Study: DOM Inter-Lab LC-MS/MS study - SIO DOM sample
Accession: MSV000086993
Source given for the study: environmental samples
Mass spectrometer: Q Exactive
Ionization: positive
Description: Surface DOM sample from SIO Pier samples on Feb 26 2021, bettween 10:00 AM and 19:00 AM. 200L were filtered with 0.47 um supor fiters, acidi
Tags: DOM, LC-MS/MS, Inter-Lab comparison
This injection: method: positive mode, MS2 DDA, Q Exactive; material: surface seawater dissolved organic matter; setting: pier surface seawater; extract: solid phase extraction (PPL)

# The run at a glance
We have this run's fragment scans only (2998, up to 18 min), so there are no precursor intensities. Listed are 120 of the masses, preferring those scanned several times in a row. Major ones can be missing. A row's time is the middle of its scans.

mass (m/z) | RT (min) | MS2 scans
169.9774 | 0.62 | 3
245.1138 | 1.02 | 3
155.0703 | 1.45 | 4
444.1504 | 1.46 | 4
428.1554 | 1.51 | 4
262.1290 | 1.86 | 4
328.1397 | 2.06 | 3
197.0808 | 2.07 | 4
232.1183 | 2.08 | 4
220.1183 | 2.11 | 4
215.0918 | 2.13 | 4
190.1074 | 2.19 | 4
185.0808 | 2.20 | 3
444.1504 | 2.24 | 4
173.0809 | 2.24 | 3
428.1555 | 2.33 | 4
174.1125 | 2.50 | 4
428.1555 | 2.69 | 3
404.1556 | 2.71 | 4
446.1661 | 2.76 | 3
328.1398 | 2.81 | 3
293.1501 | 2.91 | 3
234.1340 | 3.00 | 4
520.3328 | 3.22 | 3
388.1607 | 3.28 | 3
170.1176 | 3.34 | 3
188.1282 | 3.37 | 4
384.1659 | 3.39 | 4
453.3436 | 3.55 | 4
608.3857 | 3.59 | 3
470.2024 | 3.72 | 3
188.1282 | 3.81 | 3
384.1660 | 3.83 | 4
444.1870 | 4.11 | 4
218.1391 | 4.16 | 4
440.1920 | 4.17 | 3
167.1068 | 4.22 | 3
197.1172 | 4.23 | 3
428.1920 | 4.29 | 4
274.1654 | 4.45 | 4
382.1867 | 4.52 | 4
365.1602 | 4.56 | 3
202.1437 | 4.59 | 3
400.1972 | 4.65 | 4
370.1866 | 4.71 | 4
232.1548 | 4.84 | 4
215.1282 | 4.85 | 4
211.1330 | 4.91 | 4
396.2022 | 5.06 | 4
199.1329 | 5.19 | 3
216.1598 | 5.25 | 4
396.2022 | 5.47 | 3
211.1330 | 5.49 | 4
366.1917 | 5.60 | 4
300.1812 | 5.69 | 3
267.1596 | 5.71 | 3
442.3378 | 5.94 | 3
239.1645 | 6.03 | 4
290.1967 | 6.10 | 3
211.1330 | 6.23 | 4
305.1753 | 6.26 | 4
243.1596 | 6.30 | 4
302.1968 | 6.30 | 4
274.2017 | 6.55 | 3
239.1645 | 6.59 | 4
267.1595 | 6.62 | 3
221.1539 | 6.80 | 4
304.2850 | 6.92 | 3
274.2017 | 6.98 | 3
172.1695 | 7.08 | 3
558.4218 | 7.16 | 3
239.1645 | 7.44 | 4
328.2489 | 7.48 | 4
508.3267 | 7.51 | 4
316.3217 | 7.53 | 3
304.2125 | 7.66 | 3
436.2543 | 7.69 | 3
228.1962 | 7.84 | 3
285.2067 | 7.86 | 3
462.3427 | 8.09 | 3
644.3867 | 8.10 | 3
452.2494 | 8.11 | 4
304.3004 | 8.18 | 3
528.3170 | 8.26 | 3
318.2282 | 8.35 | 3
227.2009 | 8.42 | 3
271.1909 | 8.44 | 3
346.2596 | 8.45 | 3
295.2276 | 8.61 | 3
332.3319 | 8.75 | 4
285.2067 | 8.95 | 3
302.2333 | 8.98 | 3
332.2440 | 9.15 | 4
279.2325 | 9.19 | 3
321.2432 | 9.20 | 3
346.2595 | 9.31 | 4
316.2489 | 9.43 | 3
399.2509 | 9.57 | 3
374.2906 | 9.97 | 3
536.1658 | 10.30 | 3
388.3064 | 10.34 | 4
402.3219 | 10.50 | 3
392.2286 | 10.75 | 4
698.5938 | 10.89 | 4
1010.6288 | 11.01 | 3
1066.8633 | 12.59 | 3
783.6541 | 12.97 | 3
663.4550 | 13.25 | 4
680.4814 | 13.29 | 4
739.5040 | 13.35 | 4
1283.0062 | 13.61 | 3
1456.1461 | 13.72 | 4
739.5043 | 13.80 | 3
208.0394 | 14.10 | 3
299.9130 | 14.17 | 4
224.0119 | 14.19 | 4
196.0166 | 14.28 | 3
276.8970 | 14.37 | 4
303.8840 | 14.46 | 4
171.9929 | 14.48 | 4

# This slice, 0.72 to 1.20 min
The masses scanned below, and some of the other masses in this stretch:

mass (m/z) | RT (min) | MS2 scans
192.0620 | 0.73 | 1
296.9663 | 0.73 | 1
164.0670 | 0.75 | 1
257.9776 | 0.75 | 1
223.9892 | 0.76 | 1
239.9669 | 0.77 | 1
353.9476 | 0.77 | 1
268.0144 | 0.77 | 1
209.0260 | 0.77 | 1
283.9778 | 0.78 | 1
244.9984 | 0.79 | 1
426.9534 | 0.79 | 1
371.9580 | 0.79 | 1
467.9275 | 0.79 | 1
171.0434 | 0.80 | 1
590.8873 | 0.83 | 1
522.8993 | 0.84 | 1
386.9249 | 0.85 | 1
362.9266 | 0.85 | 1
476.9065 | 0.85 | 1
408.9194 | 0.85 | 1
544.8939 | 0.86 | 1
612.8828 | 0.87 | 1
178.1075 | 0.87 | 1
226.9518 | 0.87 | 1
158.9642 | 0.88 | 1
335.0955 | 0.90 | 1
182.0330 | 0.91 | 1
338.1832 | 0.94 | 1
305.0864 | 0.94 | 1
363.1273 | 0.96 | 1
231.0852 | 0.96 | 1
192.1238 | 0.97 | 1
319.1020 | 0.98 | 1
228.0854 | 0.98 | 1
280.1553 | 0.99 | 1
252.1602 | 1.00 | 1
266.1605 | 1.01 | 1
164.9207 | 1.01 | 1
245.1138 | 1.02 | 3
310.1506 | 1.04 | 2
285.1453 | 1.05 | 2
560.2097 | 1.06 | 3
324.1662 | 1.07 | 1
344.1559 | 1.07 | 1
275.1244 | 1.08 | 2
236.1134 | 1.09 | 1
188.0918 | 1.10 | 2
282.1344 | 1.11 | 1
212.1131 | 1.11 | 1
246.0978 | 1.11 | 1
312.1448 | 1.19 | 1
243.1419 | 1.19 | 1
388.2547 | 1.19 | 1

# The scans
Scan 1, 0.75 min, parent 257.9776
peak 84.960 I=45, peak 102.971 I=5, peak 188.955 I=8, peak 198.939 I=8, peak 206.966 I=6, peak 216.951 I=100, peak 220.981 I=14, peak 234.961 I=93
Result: Likely inorganic or metal-containing ion. Confidence 0.80.

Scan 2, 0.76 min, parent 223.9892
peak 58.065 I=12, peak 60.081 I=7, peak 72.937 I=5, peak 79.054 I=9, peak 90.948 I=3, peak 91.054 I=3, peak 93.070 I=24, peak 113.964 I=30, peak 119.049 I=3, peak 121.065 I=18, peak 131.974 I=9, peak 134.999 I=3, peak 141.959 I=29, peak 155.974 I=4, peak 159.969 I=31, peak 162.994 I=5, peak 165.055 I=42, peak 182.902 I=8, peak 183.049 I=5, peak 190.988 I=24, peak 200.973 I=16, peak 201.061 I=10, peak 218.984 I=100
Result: Likely inorganic or metal-containing ion. Confidence 0.80.

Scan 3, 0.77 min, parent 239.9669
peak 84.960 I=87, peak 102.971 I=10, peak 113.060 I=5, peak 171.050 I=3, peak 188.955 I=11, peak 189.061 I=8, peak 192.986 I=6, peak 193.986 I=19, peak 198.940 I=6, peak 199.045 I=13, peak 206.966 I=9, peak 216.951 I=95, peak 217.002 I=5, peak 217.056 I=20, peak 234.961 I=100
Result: Likely inorganic or metal-containing ion. Confidence 0.80.

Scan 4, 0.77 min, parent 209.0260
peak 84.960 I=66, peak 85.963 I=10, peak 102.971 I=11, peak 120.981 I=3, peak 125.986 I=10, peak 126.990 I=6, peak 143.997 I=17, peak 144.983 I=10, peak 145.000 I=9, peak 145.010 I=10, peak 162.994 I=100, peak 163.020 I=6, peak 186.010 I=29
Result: Probably not a sample metabolite as such: calcium adduct ion, CaC10H10ONa+. Confidence 0.62.

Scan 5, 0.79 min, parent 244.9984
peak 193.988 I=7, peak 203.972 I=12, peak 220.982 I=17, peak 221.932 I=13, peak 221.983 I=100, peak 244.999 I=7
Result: Likely inorganic or metal-containing ion. Confidence 0.80.

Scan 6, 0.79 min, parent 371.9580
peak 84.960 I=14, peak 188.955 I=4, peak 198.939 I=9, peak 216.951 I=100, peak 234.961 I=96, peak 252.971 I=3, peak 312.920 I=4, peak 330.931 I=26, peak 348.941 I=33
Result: Likely inorganic or metal-containing ion. Confidence 0.80.

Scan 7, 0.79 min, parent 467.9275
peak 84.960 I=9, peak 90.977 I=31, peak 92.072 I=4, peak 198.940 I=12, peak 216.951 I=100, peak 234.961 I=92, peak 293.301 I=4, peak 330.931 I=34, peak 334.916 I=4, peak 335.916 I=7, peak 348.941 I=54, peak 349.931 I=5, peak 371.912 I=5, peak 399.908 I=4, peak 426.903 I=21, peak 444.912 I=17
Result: Likely inorganic or metal-containing ion. Confidence 0.80.

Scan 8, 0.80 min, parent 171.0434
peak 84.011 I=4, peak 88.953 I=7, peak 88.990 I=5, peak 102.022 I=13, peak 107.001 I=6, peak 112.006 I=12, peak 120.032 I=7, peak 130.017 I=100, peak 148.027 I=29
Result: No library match. Ranked ion formulas (unconfirmed): C6H8ClN4+ 0.10.

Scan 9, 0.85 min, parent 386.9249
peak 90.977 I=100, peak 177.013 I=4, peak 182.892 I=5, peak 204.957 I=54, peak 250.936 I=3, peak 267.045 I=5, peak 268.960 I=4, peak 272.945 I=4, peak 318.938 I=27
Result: Likely inorganic or metal-containing ion. Confidence 0.80.

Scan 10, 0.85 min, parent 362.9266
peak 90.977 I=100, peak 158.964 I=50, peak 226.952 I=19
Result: Likely salt cluster ion. Confidence 0.80.

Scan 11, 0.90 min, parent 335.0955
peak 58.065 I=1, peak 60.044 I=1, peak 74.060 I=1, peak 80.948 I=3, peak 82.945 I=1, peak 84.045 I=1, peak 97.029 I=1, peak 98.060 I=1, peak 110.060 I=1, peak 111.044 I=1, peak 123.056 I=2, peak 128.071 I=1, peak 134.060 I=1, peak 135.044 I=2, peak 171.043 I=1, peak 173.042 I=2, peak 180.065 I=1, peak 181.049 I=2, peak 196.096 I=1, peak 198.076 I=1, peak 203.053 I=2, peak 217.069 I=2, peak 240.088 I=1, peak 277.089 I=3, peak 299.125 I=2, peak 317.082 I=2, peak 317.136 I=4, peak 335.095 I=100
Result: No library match. Formula: undetermined. Mass differences fit C5H8O4 to 203.053, C6H10O5 to 173.042. By mass alone: 123.056 C6H7N2O+, 111.044 C6H7O2+, 110.060 C6H8NO+, 98.060 C5H8NO+, 97.029 C5H5O2+, 84.045 C4H6NO+, 74.060 C3H8NO+, 60.044 C2H6NO+, 58.065 C3H8N+. Possible markers: 84.045 (glutamate or glutamine fragment).

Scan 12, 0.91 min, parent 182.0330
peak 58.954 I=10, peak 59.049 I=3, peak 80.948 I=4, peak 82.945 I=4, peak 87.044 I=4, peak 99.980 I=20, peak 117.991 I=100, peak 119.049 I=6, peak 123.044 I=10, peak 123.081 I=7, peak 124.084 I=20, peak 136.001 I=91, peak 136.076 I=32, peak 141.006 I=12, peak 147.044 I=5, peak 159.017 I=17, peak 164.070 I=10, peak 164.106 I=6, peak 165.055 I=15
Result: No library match. Formula: undetermined.

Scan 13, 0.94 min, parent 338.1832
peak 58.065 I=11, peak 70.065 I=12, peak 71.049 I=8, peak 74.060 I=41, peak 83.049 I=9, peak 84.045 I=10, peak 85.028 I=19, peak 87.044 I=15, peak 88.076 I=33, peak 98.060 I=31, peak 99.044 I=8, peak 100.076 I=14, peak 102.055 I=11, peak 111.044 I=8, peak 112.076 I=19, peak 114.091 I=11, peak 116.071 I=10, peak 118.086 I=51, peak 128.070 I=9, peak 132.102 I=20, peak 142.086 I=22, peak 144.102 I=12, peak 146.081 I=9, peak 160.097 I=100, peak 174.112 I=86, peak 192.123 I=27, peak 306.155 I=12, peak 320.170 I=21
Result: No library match. Formula: undetermined. By mass alone: 146.081 C6H12NO3+, 144.102 C7H14NO2+, 142.086 C7H12NO2+, 118.086 C5H12NO2+, 116.071 C5H10NO2+, 114.091 C6H12NO+, 112.076 C6H10NO+, 111.044 C6H7O2+, 102.055 C4H8NO2+, 100.076 C5H10NO+, 99.044 C5H7O2+, 98.060 C5H8NO+, 88.076 C4H10NO+, 87.044 C4H7O2+, 85.028 C4H5O2+, 84.045 C4H6NO+, 83.049 C5H7O+, 74.060 C3H8NO+, 71.049 C4H7O+, 70.065 C4H8N+, 58.065 C3H8N+.

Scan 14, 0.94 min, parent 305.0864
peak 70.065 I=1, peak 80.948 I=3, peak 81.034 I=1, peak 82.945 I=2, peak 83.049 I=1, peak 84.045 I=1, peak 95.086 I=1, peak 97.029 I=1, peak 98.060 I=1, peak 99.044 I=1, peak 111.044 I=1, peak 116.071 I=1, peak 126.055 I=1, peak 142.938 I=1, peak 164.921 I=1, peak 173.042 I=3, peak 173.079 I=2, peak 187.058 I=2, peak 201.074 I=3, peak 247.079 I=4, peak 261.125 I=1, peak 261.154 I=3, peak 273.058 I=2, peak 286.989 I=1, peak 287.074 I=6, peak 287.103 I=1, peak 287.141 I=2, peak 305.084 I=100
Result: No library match. Formula: undetermined. By mass alone: 126.055 C6H8NO2+, 116.071 C5H10NO2+, 99.044 C5H7O2+, 98.060 C5H8NO+, 97.029 C5H5O2+, 95.086 C7H11+, 84.045 C4H6NO+, 83.049 C5H7O+, 81.034 C5H5O+, 70.065 C4H8N+.

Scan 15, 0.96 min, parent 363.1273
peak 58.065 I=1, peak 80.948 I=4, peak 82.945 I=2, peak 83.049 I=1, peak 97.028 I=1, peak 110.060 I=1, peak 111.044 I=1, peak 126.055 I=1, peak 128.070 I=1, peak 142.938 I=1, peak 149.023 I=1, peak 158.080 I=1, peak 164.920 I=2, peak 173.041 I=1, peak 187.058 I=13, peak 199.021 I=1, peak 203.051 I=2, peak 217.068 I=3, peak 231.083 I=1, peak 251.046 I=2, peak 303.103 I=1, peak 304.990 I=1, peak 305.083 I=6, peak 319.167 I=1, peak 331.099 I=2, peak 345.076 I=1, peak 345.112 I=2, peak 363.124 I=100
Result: Best ion formula, uncertain: C13H24NaO10+. Confidence 0.60.
Peak formulas, by exact mass:
m/z 363.124 C13H24NaO10+ precursor
m/z 331.099 C12H20NaO9+ loss of CH4O
m/z 305.083 C10H18NaO9+ loss of C3H6O
m/z 231.083 C8H16NaO6+
m/z 217.068 C7H14NaO6+
m/z 199.021 C6H8NaO6+
m/z 187.058 C6H12NaO5+
m/z 149.023 C8H5O3+
m/z 111.044 C6H7O2+
m/z 97.028 C5H5O2+
m/z 83.049 C5H7O+

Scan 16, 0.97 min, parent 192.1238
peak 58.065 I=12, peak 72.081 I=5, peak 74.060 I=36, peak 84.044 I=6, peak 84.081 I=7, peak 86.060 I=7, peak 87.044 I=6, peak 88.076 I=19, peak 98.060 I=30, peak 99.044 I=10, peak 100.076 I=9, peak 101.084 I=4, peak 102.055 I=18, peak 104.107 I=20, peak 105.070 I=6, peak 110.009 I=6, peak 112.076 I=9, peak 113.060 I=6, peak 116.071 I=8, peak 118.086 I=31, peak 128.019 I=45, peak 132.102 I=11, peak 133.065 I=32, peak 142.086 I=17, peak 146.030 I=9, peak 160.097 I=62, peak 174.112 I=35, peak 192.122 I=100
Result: Ion C8H18NO4+, likely [M+H]+ of C8H17NO4; structure open. Confidence 0.87.
Peak formulas, by exact mass:
m/z 192.122 C8H18NO4+ precursor
m/z 174.112 C8H16NO3+ loss of H2O
m/z 160.097 C7H14NO3+ loss of CH4O
m/z 142.086 C7H12NO2+
m/z 132.102 C6H14NO2+ loss of C2H4O2
m/z 118.086 C5H12NO2+ loss of C3H6O2
m/z 116.071 C5H10NO2+ loss of C3H8O2
m/z 113.060 C6H9O2+
m/z 112.076 C6H10NO+
m/z 104.107 C5H14NO+ loss of C3H4O3
m/z 102.055 C4H8NO2+ loss of C4H10O2
m/z 100.076 C5H10NO+ loss of C3H8O3
m/z 99.044 C5H7O2+
m/z 98.060 C5H8NO+
m/z 88.076 C4H10NO+
m/z 87.044 C4H7O2+
m/z 86.060 C4H8NO+
m/z 84.081 C5H10N+
m/z 84.044 C4H6NO+
m/z 74.060 C3H8NO+
m/z 72.081 C4H10N+
m/z 58.065 C3H8N+

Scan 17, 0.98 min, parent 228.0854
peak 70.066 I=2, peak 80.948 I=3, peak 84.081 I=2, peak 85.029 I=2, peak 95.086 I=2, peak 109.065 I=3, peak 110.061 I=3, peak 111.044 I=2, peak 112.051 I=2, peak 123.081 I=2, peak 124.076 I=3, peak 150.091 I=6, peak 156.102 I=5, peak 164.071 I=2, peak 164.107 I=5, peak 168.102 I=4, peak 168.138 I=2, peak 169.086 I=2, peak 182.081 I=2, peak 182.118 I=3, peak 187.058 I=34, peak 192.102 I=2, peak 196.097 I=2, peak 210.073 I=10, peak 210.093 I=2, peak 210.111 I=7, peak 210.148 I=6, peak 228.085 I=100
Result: Best ion formula, uncertain: C8H15NNaO5+. The call may need more than this one scan. Confidence 0.82.
Peak formulas, by exact mass:
m/z 228.085 C8H15NNaO5+ precursor
m/z 210.073 C8H13NNaO4+ loss of H2O
m/z 187.058 C6H12NaO5+ loss of C2H3N
m/z 124.076 C7H10NO+
m/z 111.044 C6H7O2+
m/z 110.061 C6H8NO+
m/z 109.065 C7H9O+
m/z 95.086 C7H11+
m/z 85.029 C4H5O2+
m/z 84.081 C5H10N+
m/z 70.066 C4H8N+

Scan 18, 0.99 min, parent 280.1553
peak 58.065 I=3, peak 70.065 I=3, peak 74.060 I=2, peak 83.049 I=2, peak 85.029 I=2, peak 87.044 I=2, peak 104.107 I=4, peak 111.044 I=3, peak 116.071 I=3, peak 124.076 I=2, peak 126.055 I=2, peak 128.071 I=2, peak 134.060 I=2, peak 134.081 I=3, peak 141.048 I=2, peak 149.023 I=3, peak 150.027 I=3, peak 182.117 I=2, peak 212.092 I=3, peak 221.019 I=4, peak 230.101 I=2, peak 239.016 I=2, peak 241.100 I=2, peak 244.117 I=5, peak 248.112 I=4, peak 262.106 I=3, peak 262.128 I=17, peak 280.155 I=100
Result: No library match. Formula: undetermined. Mass differences fit C5H8 to 212.092. By mass alone: 134.081 C5H12NO3+, 126.055 C6H8NO2+, 124.076 C7H10NO+, 116.071 C5H10NO2+, 111.044 C6H7O2+, 104.107 C5H14NO+, 87.044 C4H7O2+, 85.029 C4H5O2+, 83.049 C5H7O+, 74.060 C3H8NO+, 70.065 C4H8N+, 58.065 C3H8N+. Possible markers: 104.107 (choline), 70.065 (proline immonium).

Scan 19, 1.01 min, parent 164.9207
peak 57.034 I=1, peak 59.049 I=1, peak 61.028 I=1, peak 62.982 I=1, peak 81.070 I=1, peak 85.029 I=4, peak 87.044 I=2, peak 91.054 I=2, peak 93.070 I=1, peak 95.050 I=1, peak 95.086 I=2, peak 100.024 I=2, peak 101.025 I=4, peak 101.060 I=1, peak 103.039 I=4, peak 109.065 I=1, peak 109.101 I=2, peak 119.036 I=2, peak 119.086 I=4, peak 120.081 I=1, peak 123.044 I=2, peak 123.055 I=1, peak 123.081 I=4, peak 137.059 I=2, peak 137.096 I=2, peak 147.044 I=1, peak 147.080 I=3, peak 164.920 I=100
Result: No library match. Formula: undetermined.

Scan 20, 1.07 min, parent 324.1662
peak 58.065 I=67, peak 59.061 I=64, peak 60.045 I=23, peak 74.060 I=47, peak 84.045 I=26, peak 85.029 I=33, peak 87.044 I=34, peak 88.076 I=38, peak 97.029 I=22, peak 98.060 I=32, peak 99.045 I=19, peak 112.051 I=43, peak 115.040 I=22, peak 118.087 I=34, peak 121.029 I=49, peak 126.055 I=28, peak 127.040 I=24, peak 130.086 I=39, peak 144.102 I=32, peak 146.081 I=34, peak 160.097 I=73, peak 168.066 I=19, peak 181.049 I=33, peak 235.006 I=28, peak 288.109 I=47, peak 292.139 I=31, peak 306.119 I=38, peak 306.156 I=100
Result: Ion C13H26NO8+, likely [M+H]+ of C13H25NO8; structure open. Confidence 0.81.
Peak formulas, by exact mass:
m/z 306.156 C13H24NO7+ loss of H2O
m/z 292.139 C12H22NO7+ loss of CH4O
m/z 168.066 C8H10NO3+
m/z 160.097 C7H14NO3+
m/z 146.081 C6H12NO3+
m/z 144.102 C7H14NO2+
m/z 130.086 C6H12NO2+
m/z 127.040 C6H7O3+
m/z 126.055 C6H8NO2+
m/z 121.029 C7H5O2+
m/z 118.087 C5H12NO2+
m/z 115.040 C5H7O3+
m/z 99.045 C5H7O2+
m/z 98.060 C5H8NO+
m/z 97.029 C5H5O2+
m/z 88.076 C4H10NO+
m/z 87.044 C4H7O2+
m/z 85.029 C4H5O2+
m/z 84.045 C4H6NO+
m/z 74.060 C3H8NO+
m/z 60.045 C2H6NO+
m/z 58.065 C3H8N+

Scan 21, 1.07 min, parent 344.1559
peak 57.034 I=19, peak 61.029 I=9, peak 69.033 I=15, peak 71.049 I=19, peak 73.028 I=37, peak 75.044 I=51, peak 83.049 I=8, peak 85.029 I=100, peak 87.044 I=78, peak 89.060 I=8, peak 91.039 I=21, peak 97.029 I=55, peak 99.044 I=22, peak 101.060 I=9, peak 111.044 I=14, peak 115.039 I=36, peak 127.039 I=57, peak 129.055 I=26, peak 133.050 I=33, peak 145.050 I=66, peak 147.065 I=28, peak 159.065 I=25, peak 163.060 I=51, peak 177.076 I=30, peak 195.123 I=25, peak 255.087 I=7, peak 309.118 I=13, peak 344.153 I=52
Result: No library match. Formula: undetermined. Mass differences fit H2O + NH3 to 309.118. By mass alone: 127.039 C6H7O3+, 115.039 C5H7O3+, 111.044 C6H7O2+, 101.060 C5H9O2+, 99.044 C5H7O2+, 97.029 C5H5O2+, 91.039 C3H7O3+, 89.060 C4H9O2+, 87.044 C4H7O2+, 85.029 C4H5O2+, 83.049 C5H7O+, 75.044 C3H7O2+, 73.028 C3H5O2+, 71.049 C4H7O+, 61.029 C2H5O2+, 57.034 C3H5O+.

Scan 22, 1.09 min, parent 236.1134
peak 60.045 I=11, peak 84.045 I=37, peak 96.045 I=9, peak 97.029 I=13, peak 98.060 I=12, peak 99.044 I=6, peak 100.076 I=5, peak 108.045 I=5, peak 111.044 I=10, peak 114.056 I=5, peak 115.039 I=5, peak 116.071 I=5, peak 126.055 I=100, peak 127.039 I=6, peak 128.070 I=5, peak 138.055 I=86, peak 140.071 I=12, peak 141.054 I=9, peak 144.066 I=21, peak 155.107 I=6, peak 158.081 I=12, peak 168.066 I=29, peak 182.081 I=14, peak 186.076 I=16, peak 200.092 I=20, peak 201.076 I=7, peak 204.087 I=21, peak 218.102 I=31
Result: Likely Methyl 2-acetamido-2-deoxy-glucopyranoside, COC1OC(CO)C(O)C(O)C1NC(C)=O or a close isomer (C9H17NO6, [M+H]+). Confidence 0.76. Class: Organooxygen compounds.
Peak formulas, by exact mass:
m/z 218.102 C9H16NO5+ loss of H2O
m/z 204.087 C8H14NO5+ loss of CH4O
m/z 201.076 C9H13O5+ loss of H2O + NH3
m/z 200.092 C9H14NO4+ loss of 2 H2O
m/z 186.076 C8H12NO4+
m/z 182.081 C9H12NO3+ loss of 3 H2O
m/z 168.066 C8H10NO3+
m/z 158.081 C7H12NO3+ loss of C2H6O3
m/z 144.066 C6H10NO3+ loss of C3H8O3
m/z 141.054 C7H9O3+
m/z 140.071 C7H10NO2+
m/z 138.055 C7H8NO2+
m/z 128.070 C6H10NO2+
m/z 127.039 C6H7O3+
m/z 126.055 C6H8NO2+
m/z 116.071 C5H10NO2+
m/z 115.039 C5H7O3+
m/z 114.056 C5H8NO2+
m/z 111.044 C6H7O2+
m/z 108.045 C6H6NO+
m/z 100.076 C5H10NO+
m/z 99.044 C5H7O2+
m/z 98.060 C5H8NO+
m/z 97.029 C5H5O2+
m/z 96.045 C5H6NO+
m/z 84.045 C4H6NO+
m/z 60.045 C2H6NO+

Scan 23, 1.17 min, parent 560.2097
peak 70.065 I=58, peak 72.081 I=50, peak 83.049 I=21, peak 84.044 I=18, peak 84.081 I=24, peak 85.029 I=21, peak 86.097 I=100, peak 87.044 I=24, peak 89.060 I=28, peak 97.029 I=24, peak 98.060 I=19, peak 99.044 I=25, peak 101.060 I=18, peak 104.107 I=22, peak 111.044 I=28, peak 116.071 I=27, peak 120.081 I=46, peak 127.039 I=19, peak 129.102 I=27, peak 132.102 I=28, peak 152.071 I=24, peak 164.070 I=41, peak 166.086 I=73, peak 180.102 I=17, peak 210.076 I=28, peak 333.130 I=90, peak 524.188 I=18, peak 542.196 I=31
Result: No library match. Ranked ion formulas (unconfirmed): C23H34N3O13+ 0.31. Mass differences fit 2 H2O to 524.188. By mass alone: 152.071 C8H10NO2+, 127.039 C6H7O3+, 120.081 C8H10N+, 116.071 C5H10NO2+, 111.044 C6H7O2+, 104.107 C5H14NO+, 101.060 C5H9O2+, 99.044 C5H7O2+, 98.060 C5H8NO+, 97.029 C5H5O2+, 89.060 C4H9O2+, 87.044 C4H7O2+, 86.097 C5H12N+, 85.029 C4H5O2+, 84.081 C5H10N+, 84.044 C4H6NO+, 83.049 C5H7O+, 72.081 C4H10N+, 70.065 C4H8N+. Possible markers: 120.081 (phenylalanine immonium), 104.107 (choline), 89.060 (polyethylene glycol unit).

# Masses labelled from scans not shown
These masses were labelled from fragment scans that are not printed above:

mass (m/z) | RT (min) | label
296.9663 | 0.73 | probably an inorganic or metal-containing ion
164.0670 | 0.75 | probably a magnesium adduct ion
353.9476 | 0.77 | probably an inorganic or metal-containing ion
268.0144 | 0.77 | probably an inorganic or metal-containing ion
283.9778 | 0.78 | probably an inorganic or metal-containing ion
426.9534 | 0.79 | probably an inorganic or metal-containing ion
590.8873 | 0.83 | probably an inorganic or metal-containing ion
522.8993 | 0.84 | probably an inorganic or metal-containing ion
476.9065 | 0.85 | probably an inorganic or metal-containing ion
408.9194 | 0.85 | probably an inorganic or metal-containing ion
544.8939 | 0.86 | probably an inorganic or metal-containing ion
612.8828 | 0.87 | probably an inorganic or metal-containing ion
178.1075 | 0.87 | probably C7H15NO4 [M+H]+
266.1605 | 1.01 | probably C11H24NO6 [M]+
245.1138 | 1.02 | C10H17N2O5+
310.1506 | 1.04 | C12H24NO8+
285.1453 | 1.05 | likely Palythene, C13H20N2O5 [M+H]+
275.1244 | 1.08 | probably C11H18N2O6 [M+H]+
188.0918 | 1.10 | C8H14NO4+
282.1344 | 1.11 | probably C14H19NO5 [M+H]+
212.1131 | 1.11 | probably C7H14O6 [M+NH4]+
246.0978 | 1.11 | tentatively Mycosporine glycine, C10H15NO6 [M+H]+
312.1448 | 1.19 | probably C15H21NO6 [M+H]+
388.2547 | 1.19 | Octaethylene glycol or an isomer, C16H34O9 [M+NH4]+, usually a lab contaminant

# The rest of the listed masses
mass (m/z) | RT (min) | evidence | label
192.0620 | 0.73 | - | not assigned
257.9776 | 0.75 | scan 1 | probably an inorganic or metal-containing ion
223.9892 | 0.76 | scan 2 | probably an inorganic or metal-containing ion
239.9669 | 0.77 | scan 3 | probably an inorganic or metal-containing ion
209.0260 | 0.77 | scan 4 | probably a calcium adduct ion
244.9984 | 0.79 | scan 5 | probably an inorganic or metal-containing ion
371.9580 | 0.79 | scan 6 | probably an inorganic or metal-containing ion
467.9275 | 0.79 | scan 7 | probably an inorganic or metal-containing ion
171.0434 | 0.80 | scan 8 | not assigned
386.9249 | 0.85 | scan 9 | probably an inorganic or metal-containing ion
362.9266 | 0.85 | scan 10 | probably a salt cluster ion
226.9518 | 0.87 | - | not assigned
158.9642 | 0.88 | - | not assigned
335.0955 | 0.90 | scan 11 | not assigned
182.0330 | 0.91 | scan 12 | not assigned
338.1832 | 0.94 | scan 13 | not assigned
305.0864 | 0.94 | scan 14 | not assigned
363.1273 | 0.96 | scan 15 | tentatively C13H24NaO10+
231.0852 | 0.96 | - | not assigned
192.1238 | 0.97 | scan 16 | probably C8H17NO4 [M+H]+
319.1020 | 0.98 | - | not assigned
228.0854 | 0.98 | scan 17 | tentatively C8H15NNaO5+
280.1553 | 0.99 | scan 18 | not assigned
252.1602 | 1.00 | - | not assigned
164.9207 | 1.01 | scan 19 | not assigned
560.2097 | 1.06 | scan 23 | not assigned
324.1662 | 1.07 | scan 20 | probably C13H25NO8 [M+H]+
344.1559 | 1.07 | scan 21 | not assigned
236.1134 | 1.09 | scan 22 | likely Methyl 2-acetamido-2-deoxy-glucopyranoside or an isomer, C9H17NO6 [M+H]+
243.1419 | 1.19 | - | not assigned